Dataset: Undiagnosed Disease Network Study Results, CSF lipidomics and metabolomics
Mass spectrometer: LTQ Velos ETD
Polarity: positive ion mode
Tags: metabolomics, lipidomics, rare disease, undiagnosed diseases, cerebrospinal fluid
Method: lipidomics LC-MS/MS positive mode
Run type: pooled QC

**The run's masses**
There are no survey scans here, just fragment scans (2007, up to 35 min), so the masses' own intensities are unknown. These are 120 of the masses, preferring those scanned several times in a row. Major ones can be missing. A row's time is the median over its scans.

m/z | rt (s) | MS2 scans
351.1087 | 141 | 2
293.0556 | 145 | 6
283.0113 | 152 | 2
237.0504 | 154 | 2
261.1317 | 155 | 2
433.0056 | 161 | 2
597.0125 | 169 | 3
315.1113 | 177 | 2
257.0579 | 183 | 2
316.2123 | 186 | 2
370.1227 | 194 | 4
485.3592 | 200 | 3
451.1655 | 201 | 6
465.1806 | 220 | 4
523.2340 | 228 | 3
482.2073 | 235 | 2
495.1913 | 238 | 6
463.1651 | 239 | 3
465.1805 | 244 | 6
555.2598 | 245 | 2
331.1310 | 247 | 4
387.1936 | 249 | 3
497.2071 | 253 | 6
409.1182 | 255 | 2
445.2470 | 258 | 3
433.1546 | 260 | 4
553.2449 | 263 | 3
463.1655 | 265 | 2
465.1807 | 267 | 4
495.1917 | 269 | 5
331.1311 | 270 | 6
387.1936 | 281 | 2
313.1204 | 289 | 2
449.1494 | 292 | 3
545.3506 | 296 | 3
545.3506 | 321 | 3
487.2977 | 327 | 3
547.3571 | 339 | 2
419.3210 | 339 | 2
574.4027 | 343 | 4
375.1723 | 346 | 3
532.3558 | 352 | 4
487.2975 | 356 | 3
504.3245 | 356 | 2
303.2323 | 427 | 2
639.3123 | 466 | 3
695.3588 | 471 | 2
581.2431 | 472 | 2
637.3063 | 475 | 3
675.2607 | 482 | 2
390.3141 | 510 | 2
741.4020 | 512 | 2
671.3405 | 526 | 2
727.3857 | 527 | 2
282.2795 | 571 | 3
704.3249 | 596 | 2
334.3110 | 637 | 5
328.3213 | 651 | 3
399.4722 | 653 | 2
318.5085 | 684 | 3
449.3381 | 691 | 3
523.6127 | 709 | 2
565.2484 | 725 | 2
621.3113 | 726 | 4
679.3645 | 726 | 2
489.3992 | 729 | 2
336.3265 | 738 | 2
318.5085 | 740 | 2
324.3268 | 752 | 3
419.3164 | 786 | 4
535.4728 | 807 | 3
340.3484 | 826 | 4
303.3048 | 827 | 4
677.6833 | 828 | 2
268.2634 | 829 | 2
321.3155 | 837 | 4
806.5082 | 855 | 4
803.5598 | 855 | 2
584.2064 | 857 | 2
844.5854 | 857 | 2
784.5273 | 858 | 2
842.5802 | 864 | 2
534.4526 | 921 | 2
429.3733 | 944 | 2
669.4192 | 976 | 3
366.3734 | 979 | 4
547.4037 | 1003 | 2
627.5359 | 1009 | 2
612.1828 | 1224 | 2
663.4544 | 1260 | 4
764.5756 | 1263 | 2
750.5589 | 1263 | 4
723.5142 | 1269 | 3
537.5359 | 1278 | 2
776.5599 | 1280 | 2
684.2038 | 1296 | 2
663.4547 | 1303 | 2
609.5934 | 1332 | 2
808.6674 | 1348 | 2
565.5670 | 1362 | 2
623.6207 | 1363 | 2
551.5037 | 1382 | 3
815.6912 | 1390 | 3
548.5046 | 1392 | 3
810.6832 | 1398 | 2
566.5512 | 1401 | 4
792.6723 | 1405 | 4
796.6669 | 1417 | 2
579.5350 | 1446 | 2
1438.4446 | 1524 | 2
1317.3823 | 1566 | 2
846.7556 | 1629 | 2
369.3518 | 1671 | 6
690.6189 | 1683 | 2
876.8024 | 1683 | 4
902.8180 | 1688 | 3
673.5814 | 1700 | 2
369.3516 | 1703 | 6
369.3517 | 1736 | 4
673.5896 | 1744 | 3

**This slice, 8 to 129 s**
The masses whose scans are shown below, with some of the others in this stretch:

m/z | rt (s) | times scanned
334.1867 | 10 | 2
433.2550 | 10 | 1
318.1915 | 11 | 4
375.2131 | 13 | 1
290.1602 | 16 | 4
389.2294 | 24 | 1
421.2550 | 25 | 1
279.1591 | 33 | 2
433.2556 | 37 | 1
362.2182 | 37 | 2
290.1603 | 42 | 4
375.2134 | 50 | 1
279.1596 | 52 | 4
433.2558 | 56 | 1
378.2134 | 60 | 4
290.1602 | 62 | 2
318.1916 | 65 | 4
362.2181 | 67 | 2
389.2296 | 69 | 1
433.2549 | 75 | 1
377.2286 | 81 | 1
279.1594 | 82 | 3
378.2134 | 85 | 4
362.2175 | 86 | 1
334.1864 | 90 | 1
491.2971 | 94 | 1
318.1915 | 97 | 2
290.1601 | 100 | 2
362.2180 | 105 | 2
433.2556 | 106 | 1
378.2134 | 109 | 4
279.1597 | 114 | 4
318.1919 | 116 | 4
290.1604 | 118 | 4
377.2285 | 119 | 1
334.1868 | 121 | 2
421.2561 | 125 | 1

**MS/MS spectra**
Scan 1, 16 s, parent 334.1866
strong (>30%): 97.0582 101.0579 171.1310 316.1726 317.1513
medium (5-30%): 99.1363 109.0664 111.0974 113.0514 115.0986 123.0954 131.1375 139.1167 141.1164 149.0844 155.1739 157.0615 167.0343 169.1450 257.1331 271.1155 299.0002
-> Low-mass fragments fit 169.1450 C8H17N4+, 157.0615 C6H9N2O3+.

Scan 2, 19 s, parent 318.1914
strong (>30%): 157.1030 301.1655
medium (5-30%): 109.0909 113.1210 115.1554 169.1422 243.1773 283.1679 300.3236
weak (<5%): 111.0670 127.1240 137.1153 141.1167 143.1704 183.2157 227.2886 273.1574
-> Mass differences fit NH3 to 301.1655. Tentative composition C15H28NO6+.

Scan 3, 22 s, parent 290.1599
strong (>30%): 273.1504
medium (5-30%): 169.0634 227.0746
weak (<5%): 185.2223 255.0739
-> The ion is C13H24NO6+. A better scan would help confirm this. Some main peaks are unassigned, so the spectrum may be mixed.

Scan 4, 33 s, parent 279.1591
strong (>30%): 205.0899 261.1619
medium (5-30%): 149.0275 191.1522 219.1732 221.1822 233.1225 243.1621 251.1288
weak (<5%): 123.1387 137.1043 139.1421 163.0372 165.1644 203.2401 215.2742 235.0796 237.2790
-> Tentative composition C16H23O4+. Some main peaks are unassigned, so the spectrum may be mixed.

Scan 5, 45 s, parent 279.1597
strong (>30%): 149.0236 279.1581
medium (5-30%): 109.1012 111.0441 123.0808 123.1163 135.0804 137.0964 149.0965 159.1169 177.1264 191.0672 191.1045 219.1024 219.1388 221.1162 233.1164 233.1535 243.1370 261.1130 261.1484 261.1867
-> Fragments: 261.1484 C16H21O3+, 149.0236 C8H5O3+. The ion is C16H23O4+.

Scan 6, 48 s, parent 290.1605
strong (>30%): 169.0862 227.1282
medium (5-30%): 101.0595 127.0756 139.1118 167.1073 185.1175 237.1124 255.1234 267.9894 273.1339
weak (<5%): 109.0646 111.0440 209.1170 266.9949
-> The ion is C13H24NO6+.

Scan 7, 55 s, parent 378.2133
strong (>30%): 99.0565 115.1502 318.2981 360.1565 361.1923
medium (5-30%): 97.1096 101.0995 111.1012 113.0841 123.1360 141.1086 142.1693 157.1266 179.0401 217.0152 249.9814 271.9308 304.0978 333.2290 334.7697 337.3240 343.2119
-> Tentative composition C17H32NO8+. A better scan would help confirm this.

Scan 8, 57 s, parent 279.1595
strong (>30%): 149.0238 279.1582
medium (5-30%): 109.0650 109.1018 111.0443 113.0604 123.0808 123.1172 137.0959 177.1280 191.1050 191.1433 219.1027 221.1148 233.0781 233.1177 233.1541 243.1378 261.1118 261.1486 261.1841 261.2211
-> Assigned product ions: 149.0238 C8H5O3+, 123.0808 C8H11O+. Ion C16H23O4+, likely [M+H]+ of C16H22O4; structure open.
Structure candidates for C16H22O4 [M+H]+, most likely first: Dibutyl phthalate, CCCCOC(=O)c1ccccc1C(=O)OCCCC (0.15); other (0.85)

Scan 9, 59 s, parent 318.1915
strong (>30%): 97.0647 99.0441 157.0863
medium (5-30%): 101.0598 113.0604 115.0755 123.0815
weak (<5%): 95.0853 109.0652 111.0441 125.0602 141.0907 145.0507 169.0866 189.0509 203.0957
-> Assigned product ions: 157.0863 C8H13O3+, 123.0815 C8H11O+, 115.0755 C6H11O2+, 101.0598 C5H9O2+, 99.0441 C5H7O2+, 97.0647 C6H9O+. Ion C15H28NO6+, likely [M+NH4]+ of C15H24O6; structure open.

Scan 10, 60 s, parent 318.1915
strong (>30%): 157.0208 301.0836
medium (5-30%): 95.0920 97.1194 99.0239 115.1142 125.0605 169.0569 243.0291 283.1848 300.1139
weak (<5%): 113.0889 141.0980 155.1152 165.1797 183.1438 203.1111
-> The ion is C15H28NO6+. A better scan would help confirm this. Some main peaks are unassigned, so the spectrum may be mixed.

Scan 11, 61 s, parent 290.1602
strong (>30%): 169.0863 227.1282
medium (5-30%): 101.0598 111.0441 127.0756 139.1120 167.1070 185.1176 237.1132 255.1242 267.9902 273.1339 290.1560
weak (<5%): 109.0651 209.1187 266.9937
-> Peaks explained: 227.1282 C12H19O4+, 169.0863 C9H13O3+. The ion is C13H24NO6+.

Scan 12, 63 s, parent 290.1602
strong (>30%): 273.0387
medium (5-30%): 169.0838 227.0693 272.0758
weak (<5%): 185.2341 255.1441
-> The ion is C13H24NO6+. A better scan would help confirm this. Some main peaks are unassigned, so the spectrum may be mixed.

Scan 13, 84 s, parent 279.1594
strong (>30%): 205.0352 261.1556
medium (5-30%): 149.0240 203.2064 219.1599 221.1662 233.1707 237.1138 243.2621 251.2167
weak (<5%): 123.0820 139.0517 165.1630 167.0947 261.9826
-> Ion C16H23O4+, likely [M+H]+ of C16H22O4; structure open. Some main peaks are unassigned, so the spectrum may be mixed.

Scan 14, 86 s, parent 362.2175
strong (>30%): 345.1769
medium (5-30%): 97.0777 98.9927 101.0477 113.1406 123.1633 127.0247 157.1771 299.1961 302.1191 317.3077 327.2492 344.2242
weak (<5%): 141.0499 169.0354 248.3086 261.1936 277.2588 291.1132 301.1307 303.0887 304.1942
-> The ion is C17H32NO7+. A better scan would help confirm this.

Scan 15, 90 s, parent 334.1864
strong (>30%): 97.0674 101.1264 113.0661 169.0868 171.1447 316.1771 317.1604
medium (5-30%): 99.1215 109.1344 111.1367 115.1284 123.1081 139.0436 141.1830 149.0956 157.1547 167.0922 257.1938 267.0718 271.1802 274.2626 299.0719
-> Mass differences fit NH3 to 317.1604, H2O to 316.1771. Assigned ions: 317.1604 C15H25O7+, 169.0868 C9H13O3+. Tentative composition C15H28NO7+. Some main peaks are unassigned, so the spectrum may be mixed.

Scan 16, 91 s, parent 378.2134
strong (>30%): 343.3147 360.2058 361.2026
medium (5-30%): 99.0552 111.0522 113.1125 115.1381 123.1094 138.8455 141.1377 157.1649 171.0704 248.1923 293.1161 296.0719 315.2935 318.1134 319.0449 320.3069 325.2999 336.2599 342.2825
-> Tentative composition C17H32NO8+. A better scan would help confirm this. Some main peaks are unassigned, so the spectrum may be mixed.

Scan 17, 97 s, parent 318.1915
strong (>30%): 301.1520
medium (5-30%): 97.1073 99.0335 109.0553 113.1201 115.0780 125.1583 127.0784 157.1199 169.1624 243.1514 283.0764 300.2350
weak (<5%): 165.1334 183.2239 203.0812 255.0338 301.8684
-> The ion is C15H28NO6+. A better scan would help confirm this.

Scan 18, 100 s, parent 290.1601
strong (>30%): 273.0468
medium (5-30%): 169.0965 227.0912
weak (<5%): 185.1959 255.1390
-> The ion is C13H24NO6+. A better scan would help confirm this. Some main peaks are unassigned, so the spectrum may be mixed.

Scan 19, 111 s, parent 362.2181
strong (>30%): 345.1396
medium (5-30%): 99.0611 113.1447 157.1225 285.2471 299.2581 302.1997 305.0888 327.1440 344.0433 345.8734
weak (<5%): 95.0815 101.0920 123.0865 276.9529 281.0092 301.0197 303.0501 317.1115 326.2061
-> Tentative composition C17H32NO7+. A better scan would help confirm this. Some main peaks are unassigned, so the spectrum may be mixed.

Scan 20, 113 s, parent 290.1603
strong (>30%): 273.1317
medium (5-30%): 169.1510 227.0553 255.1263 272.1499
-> The ion is C13H24NO6+. A better scan would help confirm this.

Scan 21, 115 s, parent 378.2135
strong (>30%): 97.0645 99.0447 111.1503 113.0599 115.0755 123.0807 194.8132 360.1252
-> Tentative composition C17H32NO8+. A better scan would help confirm this.

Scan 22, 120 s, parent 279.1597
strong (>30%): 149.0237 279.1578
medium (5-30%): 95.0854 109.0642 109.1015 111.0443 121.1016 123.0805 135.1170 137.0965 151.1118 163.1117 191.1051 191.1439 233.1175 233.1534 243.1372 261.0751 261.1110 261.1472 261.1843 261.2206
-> Mass differences fit CH2O2 to 233.1534, C2H6O to 233.1175. Peaks explained: 149.0237 C8H5O3+, 137.0965 C9H13O+, 123.0805 C8H11O+. Ion C16H23O4+, likely [M+H]+ of C16H22O4; structure open.
Structure candidates for C16H22O4 [M+H]+, most likely first: Dibutyl phthalate, CCCCOC(=O)c1ccccc1C(=O)OCCCC (0.14); other (0.86)

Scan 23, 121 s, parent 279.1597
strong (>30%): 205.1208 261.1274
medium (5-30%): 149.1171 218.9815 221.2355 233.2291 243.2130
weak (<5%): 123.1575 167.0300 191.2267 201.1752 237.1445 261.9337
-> The ion is C16H23O4+. A better scan would help confirm this.

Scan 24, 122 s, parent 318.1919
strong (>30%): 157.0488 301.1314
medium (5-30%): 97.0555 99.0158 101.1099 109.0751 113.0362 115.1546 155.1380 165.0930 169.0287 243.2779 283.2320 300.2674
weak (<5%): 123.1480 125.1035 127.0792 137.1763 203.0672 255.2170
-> The ion is C15H28NO6+. A better scan would help confirm this. Some main peaks are unassigned, so the spectrum may be mixed.

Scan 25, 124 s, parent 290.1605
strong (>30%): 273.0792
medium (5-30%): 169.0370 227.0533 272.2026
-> The ion is C13H24NO6+. A better scan would help confirm this. Some main peaks are unassigned, so the spectrum may be mixed.

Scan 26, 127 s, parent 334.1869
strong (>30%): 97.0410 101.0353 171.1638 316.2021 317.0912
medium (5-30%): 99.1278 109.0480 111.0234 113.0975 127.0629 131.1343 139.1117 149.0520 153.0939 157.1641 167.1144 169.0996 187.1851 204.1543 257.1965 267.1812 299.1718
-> Low-mass fragments fit 139.1117 C9H15O+, 101.0353 C3H5N2O2+.

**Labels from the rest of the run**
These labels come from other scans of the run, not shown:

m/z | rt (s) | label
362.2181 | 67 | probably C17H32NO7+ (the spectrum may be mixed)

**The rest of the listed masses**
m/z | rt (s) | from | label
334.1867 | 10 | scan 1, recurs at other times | unassigned (perhaps background, or a peak's tail)
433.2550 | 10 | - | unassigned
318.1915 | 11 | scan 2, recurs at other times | tentatively C15H28NO6+ (perhaps background, or a peak's tail)
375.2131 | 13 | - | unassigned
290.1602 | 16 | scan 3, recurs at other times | probably C13H24NO6+ (the spectrum may be mixed) (perhaps background, or a peak's tail)
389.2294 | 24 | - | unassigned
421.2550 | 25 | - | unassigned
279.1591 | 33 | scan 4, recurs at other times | tentatively C16H23O4+ (the spectrum may be mixed) (perhaps background, or a peak's tail)
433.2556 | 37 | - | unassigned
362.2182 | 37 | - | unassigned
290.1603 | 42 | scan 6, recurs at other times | C13H24NO6+ (perhaps background, or a peak's tail)
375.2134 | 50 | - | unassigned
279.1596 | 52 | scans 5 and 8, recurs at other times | probably C16H22O4 [M+H]+ (perhaps background, or a peak's tail)
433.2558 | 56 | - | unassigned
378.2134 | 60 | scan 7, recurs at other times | tentatively C17H32NO8+ (perhaps background, or a peak's tail)
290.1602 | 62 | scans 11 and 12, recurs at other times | C13H24NO6+ (perhaps background, or a peak's tail)
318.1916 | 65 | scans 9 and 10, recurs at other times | probably C15H24O6 [M+NH4]+ (perhaps background, or a peak's tail)
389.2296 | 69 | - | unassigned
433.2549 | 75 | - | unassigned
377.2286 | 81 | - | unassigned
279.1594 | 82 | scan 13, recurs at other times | probably C16H22O4 [M+H]+ (the spectrum may be mixed) (perhaps background, or a peak's tail)
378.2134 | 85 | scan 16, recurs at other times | tentatively C17H32NO8+ (the spectrum may be mixed) (perhaps background, or a peak's tail)
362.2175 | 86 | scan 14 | probably C17H32NO7+
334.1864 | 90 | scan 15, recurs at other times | tentatively C15H28NO7+ (the spectrum may be mixed) (perhaps background, or a peak's tail)
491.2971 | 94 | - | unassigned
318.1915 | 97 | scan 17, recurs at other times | probably C15H28NO6+ (perhaps background, or a peak's tail)
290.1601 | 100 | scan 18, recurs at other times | probably C13H24NO6+ (the spectrum may be mixed) (perhaps background, or a peak's tail)
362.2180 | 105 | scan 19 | tentatively C17H32NO7+ (the spectrum may be mixed)
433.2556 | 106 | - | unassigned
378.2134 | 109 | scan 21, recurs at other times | tentatively C17H32NO8+ (perhaps background, or a peak's tail)
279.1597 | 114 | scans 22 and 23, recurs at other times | probably C16H22O4 [M+H]+ (perhaps background, or a peak's tail)
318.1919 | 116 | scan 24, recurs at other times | probably C15H28NO6+ (the spectrum may be mixed) (perhaps background, or a peak's tail)
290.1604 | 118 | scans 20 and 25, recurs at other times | probably C13H24NO6+ (perhaps background, or a peak's tail)
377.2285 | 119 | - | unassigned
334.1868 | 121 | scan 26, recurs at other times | unassigned (perhaps background, or a peak's tail)
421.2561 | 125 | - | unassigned